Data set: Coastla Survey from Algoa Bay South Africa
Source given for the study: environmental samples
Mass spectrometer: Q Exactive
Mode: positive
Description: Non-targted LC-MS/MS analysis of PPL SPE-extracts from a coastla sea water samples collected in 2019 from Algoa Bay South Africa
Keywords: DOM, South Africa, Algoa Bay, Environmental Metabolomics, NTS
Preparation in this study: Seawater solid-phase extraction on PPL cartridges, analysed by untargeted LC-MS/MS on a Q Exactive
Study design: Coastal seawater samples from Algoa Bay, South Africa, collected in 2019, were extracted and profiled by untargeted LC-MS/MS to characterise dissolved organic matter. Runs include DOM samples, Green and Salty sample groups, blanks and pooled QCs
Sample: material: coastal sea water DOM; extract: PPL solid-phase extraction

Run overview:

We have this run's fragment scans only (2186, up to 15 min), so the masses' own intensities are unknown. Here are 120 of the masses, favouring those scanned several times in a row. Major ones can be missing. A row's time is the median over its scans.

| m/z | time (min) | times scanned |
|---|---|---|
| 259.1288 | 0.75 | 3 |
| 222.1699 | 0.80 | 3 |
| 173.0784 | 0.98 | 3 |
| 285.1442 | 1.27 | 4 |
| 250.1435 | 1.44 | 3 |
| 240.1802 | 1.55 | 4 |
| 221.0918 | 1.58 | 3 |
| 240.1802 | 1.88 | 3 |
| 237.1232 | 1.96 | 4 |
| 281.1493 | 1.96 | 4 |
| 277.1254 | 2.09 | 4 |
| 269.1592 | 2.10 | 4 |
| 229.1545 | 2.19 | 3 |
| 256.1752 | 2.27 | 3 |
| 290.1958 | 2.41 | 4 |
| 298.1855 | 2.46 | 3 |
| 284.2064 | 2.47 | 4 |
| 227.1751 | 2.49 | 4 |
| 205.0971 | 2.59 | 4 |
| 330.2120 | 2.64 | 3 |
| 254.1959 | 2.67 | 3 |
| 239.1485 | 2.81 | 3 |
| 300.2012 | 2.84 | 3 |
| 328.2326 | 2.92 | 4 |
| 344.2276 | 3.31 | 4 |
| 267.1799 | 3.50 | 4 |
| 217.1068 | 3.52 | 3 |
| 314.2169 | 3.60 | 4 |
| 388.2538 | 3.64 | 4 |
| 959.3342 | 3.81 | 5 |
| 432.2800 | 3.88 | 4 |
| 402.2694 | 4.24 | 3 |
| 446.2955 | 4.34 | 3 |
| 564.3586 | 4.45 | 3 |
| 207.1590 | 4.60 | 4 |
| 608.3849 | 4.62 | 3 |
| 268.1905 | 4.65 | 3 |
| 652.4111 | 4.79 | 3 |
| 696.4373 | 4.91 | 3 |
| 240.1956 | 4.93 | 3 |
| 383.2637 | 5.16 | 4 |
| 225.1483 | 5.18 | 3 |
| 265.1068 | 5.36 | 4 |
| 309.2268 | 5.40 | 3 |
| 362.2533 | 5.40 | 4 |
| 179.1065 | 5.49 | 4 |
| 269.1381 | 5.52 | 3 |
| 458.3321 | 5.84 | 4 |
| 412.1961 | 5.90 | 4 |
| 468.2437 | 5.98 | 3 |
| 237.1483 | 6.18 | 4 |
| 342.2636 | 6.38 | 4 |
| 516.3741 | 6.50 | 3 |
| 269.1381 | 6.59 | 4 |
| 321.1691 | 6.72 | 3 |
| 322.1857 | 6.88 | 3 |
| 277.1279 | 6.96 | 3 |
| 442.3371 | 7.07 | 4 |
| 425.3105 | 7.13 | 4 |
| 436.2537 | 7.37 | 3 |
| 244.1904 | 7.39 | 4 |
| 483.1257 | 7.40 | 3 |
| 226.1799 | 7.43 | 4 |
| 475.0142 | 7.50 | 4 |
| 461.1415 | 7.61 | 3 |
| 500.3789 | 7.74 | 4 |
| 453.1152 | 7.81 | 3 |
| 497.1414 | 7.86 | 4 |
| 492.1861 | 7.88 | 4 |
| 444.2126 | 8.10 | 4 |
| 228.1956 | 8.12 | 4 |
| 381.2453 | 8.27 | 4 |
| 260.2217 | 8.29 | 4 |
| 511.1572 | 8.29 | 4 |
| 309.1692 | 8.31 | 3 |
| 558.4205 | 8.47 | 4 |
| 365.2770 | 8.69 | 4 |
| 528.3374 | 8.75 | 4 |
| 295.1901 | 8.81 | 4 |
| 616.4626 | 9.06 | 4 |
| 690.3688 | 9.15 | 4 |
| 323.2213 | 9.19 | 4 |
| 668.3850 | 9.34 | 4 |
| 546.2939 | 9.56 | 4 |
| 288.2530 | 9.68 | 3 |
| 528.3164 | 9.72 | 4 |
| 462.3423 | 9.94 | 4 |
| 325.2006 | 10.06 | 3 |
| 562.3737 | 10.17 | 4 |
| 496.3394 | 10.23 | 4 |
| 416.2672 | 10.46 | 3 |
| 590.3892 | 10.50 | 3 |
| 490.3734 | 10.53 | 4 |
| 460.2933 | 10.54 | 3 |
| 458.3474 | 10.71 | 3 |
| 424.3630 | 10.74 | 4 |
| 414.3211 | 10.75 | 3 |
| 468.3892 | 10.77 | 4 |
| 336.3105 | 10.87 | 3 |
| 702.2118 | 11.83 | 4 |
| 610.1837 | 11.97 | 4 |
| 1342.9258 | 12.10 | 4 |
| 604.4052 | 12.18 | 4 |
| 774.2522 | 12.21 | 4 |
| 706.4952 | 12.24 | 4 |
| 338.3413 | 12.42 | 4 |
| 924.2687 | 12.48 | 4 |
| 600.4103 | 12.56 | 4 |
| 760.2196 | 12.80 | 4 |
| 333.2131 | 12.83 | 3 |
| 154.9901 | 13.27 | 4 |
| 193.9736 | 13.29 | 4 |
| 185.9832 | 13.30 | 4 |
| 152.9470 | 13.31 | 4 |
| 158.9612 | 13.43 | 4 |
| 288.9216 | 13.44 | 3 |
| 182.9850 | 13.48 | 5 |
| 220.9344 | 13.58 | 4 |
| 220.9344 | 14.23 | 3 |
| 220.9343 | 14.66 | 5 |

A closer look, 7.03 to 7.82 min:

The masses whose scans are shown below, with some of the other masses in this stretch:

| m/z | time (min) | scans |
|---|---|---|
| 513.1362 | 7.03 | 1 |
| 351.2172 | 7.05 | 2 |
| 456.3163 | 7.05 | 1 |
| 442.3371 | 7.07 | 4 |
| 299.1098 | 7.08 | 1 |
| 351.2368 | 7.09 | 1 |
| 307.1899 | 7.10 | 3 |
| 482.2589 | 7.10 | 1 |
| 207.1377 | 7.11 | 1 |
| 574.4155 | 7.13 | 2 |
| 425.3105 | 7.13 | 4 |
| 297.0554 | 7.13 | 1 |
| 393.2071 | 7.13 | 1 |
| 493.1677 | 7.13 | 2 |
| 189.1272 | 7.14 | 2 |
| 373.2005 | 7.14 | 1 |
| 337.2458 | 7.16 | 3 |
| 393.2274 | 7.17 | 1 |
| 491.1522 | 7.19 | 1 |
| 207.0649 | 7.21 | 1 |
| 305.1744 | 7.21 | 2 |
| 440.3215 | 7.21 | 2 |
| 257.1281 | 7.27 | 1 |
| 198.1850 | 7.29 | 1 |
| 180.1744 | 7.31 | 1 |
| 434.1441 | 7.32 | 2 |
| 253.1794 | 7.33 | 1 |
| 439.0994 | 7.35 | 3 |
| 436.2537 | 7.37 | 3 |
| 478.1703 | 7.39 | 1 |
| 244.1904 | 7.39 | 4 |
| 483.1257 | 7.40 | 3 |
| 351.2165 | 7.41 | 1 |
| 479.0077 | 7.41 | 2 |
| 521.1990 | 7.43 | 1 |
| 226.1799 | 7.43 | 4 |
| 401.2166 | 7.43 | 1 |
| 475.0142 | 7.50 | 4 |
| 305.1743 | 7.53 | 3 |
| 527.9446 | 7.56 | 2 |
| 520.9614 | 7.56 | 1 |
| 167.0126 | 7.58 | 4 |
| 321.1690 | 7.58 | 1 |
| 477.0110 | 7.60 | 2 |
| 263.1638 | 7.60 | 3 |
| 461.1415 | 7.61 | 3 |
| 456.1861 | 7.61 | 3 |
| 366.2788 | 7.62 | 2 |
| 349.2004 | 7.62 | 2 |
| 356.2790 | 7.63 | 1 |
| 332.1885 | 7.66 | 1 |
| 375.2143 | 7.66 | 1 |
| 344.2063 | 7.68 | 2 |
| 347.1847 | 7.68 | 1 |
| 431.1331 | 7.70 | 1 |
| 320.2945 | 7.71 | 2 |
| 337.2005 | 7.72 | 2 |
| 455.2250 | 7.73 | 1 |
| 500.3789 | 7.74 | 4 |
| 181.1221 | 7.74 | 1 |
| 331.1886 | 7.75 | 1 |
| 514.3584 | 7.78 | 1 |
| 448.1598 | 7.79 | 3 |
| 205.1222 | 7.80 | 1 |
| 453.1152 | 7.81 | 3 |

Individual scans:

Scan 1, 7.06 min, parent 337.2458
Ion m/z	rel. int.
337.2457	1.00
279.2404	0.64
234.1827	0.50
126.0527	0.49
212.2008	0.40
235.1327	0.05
Ion formula probably C17H34N2NaO3+. Estimated probability 0.59.
Chance of each structure for C17H34N2O3 [M+Na]+: 17% 2-[3-(decanoylamino)propyl-dimethylazaniumyl]acetate, CCCCCCCCCC(=O)NCCC[N+](C)(C)CC(=O)[O-] | 5% CCCCCCCCCCC(=O)NCCN(CC)CC(=O)O (in silico) | 78% other

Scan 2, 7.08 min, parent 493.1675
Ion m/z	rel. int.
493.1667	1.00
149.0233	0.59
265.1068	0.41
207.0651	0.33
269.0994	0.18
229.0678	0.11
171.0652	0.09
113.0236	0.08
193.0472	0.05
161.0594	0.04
Likely formula C22H30O11 ([M+Na]+, ion C22H30NaO11+). Estimated probability 0.95.

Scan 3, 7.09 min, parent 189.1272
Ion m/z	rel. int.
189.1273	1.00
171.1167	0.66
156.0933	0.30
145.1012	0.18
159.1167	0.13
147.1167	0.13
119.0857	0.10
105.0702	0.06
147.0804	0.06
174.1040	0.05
Ion formula C13H17O+; adduct and structure open. Estimated probability 1.00.

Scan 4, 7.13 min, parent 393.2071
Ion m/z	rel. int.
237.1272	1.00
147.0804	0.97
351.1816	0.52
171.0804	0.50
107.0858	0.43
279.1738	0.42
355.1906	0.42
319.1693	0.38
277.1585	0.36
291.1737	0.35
[M+H]+ of Dexamethasone (C22H29FO5); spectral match. CC1CC2C3CCC4=CC(=O)C=CC4(C)C3(F)C(O)CC2(C)C1(O)C(=O)CO The spectrum does not separate it from CC1CC2C3CC=C4CC(=O)C=CC4(C)C3(F)C(O)CC2(C)C1(O)C(=O)CO.

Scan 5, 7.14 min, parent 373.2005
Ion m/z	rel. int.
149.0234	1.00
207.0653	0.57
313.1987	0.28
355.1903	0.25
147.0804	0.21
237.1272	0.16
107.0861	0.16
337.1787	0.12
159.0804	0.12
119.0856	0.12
Ion formula C22H29O5+; adduct and structure open. Estimated probability 1.00.

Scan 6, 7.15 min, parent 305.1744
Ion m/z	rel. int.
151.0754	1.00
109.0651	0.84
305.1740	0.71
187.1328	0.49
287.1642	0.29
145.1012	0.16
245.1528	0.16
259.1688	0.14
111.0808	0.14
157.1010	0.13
Ion formula C18H25O4+; adduct and structure open. Estimated probability 1.00.

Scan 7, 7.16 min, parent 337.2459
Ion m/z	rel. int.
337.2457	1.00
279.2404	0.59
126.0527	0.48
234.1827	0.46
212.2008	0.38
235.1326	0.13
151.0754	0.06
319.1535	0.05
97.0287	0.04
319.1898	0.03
Ion formula probably C17H34N2NaO3+. Estimated probability 0.59.
Chance of each structure for C17H34N2O3 [M+Na]+: 17% 2-[3-(decanoylamino)propyl-dimethylazaniumyl]acetate, CCCCCCCCCC(=O)NCCC[N+](C)(C)CC(=O)[O-] | 5% CCCCCCCCCCC(=O)NCCN(CC)CC(=O)O (in silico) | 78% other

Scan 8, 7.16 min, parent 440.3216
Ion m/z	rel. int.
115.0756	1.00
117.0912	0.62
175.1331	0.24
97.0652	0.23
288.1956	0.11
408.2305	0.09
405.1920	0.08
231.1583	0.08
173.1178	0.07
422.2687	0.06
Likely formula C21H42O8 ([M+NH4]+, ion C21H46NO8+). Estimated probability 0.94. Class: Organooxygen compounds.

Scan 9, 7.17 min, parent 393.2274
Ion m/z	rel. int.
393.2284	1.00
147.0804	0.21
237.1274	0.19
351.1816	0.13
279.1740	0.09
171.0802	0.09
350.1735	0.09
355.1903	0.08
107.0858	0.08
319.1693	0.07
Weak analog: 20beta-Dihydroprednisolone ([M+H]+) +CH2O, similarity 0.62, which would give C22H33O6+. Candidate ion formulas, none certain: C22H33O6+, score 0.42. Neutral losses: C3H6 to 351.1816. Small ions: 147.0804 C10H11O+, 107.0858 C8H11+.

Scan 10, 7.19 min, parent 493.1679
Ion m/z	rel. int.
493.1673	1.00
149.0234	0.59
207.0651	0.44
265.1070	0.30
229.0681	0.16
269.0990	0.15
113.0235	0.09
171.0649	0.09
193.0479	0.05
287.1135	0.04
Likely formula C22H30O11 ([M+Na]+, ion C22H30NaO11+). Estimated probability 0.94.

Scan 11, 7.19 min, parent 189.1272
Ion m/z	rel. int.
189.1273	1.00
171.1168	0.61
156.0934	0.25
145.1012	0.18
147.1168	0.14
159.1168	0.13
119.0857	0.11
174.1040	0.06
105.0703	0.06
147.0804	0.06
Ion formula C13H17O+; adduct and structure open. Estimated probability 1.00.

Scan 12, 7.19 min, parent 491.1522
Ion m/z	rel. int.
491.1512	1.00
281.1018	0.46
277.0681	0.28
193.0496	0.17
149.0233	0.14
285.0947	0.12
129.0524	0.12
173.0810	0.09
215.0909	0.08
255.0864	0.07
Candidate ion formulas, none certain: C22H28NaO11+, score 0.49. Small ions: 173.0810 C8H13O4+, 149.0233 C8H5O3+. Commonly read as 149.0233 (phthalate), though other structures fit.

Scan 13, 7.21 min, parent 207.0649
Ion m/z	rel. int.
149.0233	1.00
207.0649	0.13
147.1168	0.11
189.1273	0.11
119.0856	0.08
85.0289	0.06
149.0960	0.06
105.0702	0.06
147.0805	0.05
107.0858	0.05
Ion formula C11H11O4+; adduct and structure open. Estimated probability 0.99. Class: Benzene and substituted derivatives.
Chance of each structure for C11H10O4 [M+H]+: 15% 2-prop-2-enoxycarbonylbenzoic acid, C=CCOC(=O)c1ccccc1C(=O)O | 85% other

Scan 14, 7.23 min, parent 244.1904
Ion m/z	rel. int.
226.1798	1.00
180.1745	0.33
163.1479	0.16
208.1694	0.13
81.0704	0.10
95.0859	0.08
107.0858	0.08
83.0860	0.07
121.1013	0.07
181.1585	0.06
Likely formula C13H25NO3 ([M+H]+, ion C13H26NO3+). Estimated probability 0.99. Class: Fatty Acyls.
Chance of each structure for C13H25NO3 [M+H]+: 21% 13-amino-13-oxotridecanoic acid, NC(=O)CCCCCCCCCCCC(=O)O (in silico) | 79% other

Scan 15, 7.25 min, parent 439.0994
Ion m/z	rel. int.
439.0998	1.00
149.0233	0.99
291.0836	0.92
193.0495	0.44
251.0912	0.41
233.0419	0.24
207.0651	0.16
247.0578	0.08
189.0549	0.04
Likely formula C21H20O9 ([M+Na]+, ion C21H20NaO9+). Estimated probability 0.99.

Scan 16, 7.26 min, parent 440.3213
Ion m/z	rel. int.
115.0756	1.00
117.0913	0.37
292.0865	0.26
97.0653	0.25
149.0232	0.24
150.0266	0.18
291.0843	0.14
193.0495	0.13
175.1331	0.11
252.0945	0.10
Likely formula C21H42O8 ([M+NH4]+, ion C21H46NO8+). Estimated probability 0.94.

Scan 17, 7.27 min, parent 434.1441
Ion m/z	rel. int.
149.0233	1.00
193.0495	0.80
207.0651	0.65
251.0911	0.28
Comes out with scan 15, and together they fit one molecule, C21H20O9, as [M+Na]+ there and [M+NH4]+ here. The ion is then C21H24NO9+.

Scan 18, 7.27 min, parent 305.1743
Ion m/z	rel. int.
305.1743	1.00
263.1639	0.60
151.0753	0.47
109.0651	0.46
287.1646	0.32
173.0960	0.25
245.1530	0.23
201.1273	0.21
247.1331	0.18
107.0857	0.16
Ion formula C18H25O4+; adduct and structure open. Estimated probability 1.00.

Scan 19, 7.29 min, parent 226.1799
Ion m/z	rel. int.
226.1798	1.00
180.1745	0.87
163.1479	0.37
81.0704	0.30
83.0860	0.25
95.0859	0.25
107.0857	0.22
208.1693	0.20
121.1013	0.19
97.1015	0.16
Comes out with scan 14, and the two masses fit one molecule, C13H25NO3, as [M+H]+ there and [M+H-H2O]+ here. So this ion is probably C13H24NO2+.
Chance of each structure: 9% 13-amino-13-oxotridecanoic acid, NC(=O)CCCCCCCCCCCC(=O)O as [M+H-H2O]+ (in silico) | 3% azacyclotetradecane-2,14-dione, O=C1CCCCCCCCCCCC(=O)N1 as [M+H]+ | 3% 12-(methylamino)-12-oxododecanoic acid, CNC(=O)CCCCCCCCCCC(=O)O as [M+H-H2O]+ | 85% other

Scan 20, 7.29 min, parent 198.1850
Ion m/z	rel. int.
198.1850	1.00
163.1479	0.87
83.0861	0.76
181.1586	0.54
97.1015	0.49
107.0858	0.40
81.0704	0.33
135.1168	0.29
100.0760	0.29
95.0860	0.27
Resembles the [M+H-H2O]+ spectrum of 3-hydroxylauric acid (CCCCCCCCCC(O)CC(=O)O, m/z 199.1693); the precursor differs by +HN -O. Ion formula C12H24NO+. Probably O replaced by NH (such as acid to amide); the site is not known. The scaffold is a hypothesis.

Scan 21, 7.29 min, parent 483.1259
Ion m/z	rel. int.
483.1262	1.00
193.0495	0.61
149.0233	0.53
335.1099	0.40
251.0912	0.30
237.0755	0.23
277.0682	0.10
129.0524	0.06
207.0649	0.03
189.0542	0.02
Likely formula C23H24O10 ([M+Na]+, ion C23H24NaO10+). Estimated probability 0.99.

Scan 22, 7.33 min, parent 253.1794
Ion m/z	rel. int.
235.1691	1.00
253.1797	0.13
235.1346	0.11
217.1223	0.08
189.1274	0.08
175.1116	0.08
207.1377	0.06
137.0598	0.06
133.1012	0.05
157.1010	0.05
Likely formula C15H24O3 ([M+H]+, ion C15H25O3+). Estimated probability 0.91.
Chance of each structure for C15H24O3 [M+H]+: 8% 9-(3,5-dimethylfuran-2-yl)-nonanoic acid, Cc1cc(C)c(CCCCCCCCC(=O)O)o1 | 4% 3-Methyl-5-propyl-2-furanheptanoic acid, CCCc1cc(C)c(CCCCCCC(=O)O)o1 | 88% other

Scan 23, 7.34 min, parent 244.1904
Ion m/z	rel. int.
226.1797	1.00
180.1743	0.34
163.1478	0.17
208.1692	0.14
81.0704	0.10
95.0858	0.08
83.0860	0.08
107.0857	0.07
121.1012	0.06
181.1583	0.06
Likely formula C13H25NO3 ([M+H]+, ion C13H26NO3+). Estimated probability 0.99.
Chance of each structure for C13H25NO3 [M+H]+: 21% 13-amino-13-oxotridecanoic acid, NC(=O)CCCCCCCCCCCC(=O)O (in silico) | 79% other

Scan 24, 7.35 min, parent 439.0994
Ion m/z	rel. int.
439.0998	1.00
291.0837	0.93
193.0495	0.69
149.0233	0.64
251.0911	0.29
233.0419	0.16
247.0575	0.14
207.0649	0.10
Likely formula C21H20O9 ([M+Na]+, ion C21H20NaO9+). Estimated probability 0.99.

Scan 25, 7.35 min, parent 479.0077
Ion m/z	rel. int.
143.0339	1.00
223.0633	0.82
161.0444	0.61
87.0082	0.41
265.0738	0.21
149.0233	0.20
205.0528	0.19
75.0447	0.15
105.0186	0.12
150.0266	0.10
Small ions: 149.0233 C8H5O3+, 105.0186 C3H5O4+, 87.0082 C3H3O3+, 75.0447 C3H7O2+. Commonly read as 149.0233 (phthalate), though other structures fit.

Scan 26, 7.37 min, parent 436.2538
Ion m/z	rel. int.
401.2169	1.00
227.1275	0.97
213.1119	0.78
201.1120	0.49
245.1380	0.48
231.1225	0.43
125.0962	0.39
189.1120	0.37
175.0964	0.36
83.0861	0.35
[M+NH4]+ of C20H34O9; best candidate, uncertain: (AA-BD)2 linear, O=C(O)CCCCC(=O)OCCCCOC(=O)CCCCC(=O)OCCCCO. Estimated probability 0.58.
Chance of each structure for C20H34O9 [M+NH4]+: 58% (AA-BD)2 linear, O=C(O)CCCCC(=O)OCCCCOC(=O)CCCCC(=O)OCCCCO | 42% other

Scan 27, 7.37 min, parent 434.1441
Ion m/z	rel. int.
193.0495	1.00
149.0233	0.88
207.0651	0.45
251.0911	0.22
Comes out with scan 15, and together they fit one molecule, C21H20O9, as [M+Na]+ there and [M+NH4]+ here. That would make the ion C21H24NO9+.

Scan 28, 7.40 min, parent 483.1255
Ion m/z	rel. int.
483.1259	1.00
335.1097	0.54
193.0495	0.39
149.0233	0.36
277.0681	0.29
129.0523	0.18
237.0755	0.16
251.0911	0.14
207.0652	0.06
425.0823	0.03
Likely formula C23H24O10 ([M+Na]+, ion C23H24NaO10+). Estimated probability 1.00.

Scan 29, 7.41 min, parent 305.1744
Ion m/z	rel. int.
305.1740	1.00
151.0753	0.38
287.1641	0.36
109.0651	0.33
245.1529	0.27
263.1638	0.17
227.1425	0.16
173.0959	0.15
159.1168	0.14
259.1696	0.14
Ion formula C18H25O4+; adduct and structure open. Estimated probability 1.00.

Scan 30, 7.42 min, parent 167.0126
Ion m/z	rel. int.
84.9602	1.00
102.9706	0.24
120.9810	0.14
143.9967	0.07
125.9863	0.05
Reads as inorganic or metal-containing ion. Estimated probability 0.80.

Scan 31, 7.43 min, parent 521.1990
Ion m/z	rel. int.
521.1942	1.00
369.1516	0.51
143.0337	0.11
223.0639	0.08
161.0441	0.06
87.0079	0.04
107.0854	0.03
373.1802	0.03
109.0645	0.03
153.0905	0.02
Small ions: 109.0645 C7H9O+, 107.0854 C8H11+, 87.0079 C3H3O3+.

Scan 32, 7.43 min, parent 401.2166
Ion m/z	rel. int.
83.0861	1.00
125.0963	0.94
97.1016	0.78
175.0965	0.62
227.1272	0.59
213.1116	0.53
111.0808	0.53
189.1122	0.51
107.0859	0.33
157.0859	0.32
Appears at about the same time as scan 26, and together they fit one molecule, C20H34O9, as [M+NH4]+ there and [M+H-H2O]+ here. That would make the ion C20H33O8+.

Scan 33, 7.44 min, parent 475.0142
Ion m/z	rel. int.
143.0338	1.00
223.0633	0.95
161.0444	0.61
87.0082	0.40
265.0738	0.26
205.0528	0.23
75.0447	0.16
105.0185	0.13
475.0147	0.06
Reads as metal adduct ion. Estimated probability 0.73.

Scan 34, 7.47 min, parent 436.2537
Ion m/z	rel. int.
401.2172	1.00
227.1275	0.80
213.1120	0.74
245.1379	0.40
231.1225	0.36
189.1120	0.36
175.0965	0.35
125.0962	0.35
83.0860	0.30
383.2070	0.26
Ion formula probably C20H38NO9+.

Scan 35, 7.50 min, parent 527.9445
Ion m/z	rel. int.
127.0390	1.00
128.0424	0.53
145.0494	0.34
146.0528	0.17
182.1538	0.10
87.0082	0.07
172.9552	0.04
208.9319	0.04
Small ions: 127.0390 C6H7O3+, 87.0082 C3H3O3+.

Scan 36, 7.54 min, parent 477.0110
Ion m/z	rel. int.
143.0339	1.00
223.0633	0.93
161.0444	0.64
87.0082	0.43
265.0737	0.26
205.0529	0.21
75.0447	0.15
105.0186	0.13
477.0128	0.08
Small ions: 105.0186 C3H5O4+, 87.0082 C3H3O3+, 75.0447 C3H7O2+.

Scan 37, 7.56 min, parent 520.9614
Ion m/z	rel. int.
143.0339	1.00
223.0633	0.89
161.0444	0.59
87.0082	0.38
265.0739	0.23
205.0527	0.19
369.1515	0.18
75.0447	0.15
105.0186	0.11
Small ions: 105.0186 C3H5O4+, 87.0082 C3H3O3+, 75.0447 C3H7O2+.

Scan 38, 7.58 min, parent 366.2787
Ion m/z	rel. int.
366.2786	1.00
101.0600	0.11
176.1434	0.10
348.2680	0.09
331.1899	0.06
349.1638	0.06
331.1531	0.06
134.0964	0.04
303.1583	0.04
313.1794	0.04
Neutral losses: H2O to 348.2680. Small ions: 134.0964 C9H12N+, 101.0600 C5H9O2+.

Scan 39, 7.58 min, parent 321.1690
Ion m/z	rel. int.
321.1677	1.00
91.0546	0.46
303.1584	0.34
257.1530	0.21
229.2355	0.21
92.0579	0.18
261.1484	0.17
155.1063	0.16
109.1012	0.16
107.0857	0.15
Neutral losses: H2O to 303.1584, C2H4O2 to 261.1484, CH2O2 + H2O to 257.1530. Small ions: 109.1012 C8H13+, 107.0857 C8H11+, 91.0546 C7H7+. Commonly read as 91.0546 (benzyl or tropylium), though other structures fit.

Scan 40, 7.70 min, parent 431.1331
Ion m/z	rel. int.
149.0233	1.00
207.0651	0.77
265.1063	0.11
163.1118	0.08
Likely formula C22H22O9 ([M+H]+, ion C22H23O9+). Estimated probability 0.82.

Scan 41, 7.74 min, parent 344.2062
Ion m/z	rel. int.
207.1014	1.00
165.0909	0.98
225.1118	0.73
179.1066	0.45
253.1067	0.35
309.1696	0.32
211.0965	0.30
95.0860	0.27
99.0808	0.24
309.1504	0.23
Likely formula C17H26O6 ([M+NH4]+, ion C17H30NO6+). Estimated probability 0.94.

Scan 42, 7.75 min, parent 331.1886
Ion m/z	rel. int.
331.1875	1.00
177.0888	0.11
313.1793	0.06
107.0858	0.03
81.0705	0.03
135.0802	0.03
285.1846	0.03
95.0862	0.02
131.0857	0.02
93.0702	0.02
Neutral losses: H2O to 313.1793, CH2O2 to 285.1846. Small ions: 135.0802 C9H11O+, 131.0857 C10H11+, 107.0858 C8H11+, 95.0862 C7H11+, 81.0705 C6H9+.

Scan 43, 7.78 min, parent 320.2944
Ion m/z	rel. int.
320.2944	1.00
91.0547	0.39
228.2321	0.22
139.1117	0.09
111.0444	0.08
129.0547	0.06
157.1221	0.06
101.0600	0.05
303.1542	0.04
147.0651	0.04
Ion formula C21H38NO+; adduct and structure open. A better scan would help confirm this. Estimated probability 0.97.
Chance of each structure for C21H38NO [M]+: 16% benzyl-(2-hydroxydodecyl)-dimethylazanium, CCCCCCCCCCC(O)C[N+](C)(C)Cc1ccccc1 | 10% benzyl-(12-hydroxydodecyl)-dimethylazanium, C[N+](C)(CCCCCCCCCCCCO)Cc1ccccc1 | 4% benzyl-(11-hydroxydodecyl)-dimethylazanium, CC(O)CCCCCCCCCC[N+](C)(C)Cc1ccccc1 | 70% other

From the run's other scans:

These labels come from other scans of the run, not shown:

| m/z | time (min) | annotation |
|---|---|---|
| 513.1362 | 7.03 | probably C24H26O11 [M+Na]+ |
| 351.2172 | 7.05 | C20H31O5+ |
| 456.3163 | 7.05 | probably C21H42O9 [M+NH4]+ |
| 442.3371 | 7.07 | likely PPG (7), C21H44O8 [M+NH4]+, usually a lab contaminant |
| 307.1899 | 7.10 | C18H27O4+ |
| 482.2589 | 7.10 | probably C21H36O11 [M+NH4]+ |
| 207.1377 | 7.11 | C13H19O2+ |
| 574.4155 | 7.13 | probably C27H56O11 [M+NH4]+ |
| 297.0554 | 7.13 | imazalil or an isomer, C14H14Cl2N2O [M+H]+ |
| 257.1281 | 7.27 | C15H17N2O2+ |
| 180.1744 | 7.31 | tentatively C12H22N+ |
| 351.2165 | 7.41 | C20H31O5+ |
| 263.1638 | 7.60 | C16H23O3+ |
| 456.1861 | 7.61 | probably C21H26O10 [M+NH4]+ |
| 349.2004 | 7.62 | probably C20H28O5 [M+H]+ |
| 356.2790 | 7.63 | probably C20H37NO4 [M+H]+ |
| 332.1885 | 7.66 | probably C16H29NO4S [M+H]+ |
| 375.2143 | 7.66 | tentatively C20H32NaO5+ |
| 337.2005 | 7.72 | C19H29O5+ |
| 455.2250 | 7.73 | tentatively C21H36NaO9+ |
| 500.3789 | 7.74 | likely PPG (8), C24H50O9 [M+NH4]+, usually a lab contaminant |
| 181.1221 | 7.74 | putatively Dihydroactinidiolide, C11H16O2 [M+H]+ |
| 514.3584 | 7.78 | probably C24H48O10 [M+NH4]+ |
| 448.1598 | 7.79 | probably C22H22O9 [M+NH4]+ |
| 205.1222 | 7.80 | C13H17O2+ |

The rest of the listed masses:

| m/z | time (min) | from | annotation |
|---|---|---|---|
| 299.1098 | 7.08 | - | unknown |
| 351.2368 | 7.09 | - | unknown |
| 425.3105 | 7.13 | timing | probably [M+H]+ of the molecule that gives 442.3371 (likely PPG (7)), usually a lab contaminant |
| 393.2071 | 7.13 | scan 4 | putatively Dexamethasone or an isomer, C22H29FO5 [M+H]+ |
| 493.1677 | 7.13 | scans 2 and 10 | probably C22H30O11 [M+Na]+ |
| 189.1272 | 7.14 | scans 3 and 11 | C13H17O+ |
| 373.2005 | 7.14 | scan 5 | C22H29O5+ |
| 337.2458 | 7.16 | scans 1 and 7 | tentatively C17H34N2NaO3+ |
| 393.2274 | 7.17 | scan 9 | unknown |
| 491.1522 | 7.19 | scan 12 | unknown |
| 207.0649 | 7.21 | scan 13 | C11H11O4+ |
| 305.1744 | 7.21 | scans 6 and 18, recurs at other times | C18H25O4+ (perhaps background, or a peak's tail) |
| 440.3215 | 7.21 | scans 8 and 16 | probably C21H42O8 [M+NH4]+ |
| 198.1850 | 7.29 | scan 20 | C12H24NO+ |
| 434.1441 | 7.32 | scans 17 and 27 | probably C21H20O9 [M+NH4]+ |
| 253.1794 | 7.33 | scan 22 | probably C15H24O3 [M+H]+ |
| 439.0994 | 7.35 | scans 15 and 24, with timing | probably [M+Na]+ of the molecule that gives 434.1441 (C21H20O9) |
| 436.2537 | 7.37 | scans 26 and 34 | tentatively (AA-BD)2 linear, C20H34O9 [M+NH4]+, usually a lab contaminant |
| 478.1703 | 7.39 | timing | probably [M+NH4]+ of the molecule that gives 483.1257 (C23H24O10) |
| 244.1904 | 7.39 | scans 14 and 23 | probably C13H25NO3 [M+H]+ |
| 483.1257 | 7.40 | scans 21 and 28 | probably C23H24O10 [M+Na]+ |
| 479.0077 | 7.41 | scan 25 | unknown |
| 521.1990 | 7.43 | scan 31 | unknown |
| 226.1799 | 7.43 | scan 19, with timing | probably [M+H-H2O]+ of the molecule that gives 244.1904 (C13H25NO3) |
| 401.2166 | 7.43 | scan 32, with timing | probably [M+H-H2O]+ of the molecule that gives 436.2537 (tentatively (AA-BD)2 linear), usually a lab contaminant |
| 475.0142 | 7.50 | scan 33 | probably a metal adduct ion |
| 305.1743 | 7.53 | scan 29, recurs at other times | C18H25O4+ (perhaps background, or a peak's tail) |
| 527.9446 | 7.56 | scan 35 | unknown |
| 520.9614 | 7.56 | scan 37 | unknown |
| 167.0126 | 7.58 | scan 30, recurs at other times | probably an inorganic or metal-containing ion (perhaps background, or a peak's tail) |
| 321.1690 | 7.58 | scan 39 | unknown |
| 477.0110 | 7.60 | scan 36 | unknown |
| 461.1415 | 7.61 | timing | probably [M+Na]+ of the molecule that gives 456.1861 (C21H26O10) |
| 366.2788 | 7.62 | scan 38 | unknown |
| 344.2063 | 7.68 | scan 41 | probably C17H26O6 [M+NH4]+ |
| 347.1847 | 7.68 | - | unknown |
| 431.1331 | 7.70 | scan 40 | probably C22H22O9 [M+H]+ |
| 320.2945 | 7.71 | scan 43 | probably C21H38NO+ |
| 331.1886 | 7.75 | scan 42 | unknown |
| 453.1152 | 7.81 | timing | probably [M+Na]+ of the molecule that gives 448.1598 (C22H22O9) |

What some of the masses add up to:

- At 7.07 min, 2 masses probably come from one molecule, likely PPG (7) (C21H44O8), usually a lab contaminant: 442.3371 [M+NH4]+ and 425.3105 [M+H]+.
- At 7.32 min, 2 masses probably come from one molecule, C21H20O9: 434.1441 [M+NH4]+ and 439.0994 [M+Na]+.
- At 7.37 min, 2 masses probably come from one molecule, tentatively (AA-BD)2 linear (C20H34O9), usually a lab contaminant: 436.2537 [M+NH4]+ and 401.2166 [M+H-H2O]+.
- At 7.39 min, 2 masses probably come from one molecule, C13H25NO3: 244.1904 [M+H]+ and 226.1799 [M+H-H2O]+.
- At 7.40 min, 2 masses probably come from one molecule, C23H24O10: 483.1257 [M+Na]+ and 478.1703 [M+NH4]+.
- At 7.61 min, 2 masses probably come from one molecule, C21H26O10: 456.1861 [M+NH4]+ and 461.1415 [M+Na]+.
- At 7.79 min, 2 masses probably come from one molecule, C22H22O9: 448.1598 [M+NH4]+ and 453.1152 [M+Na]+.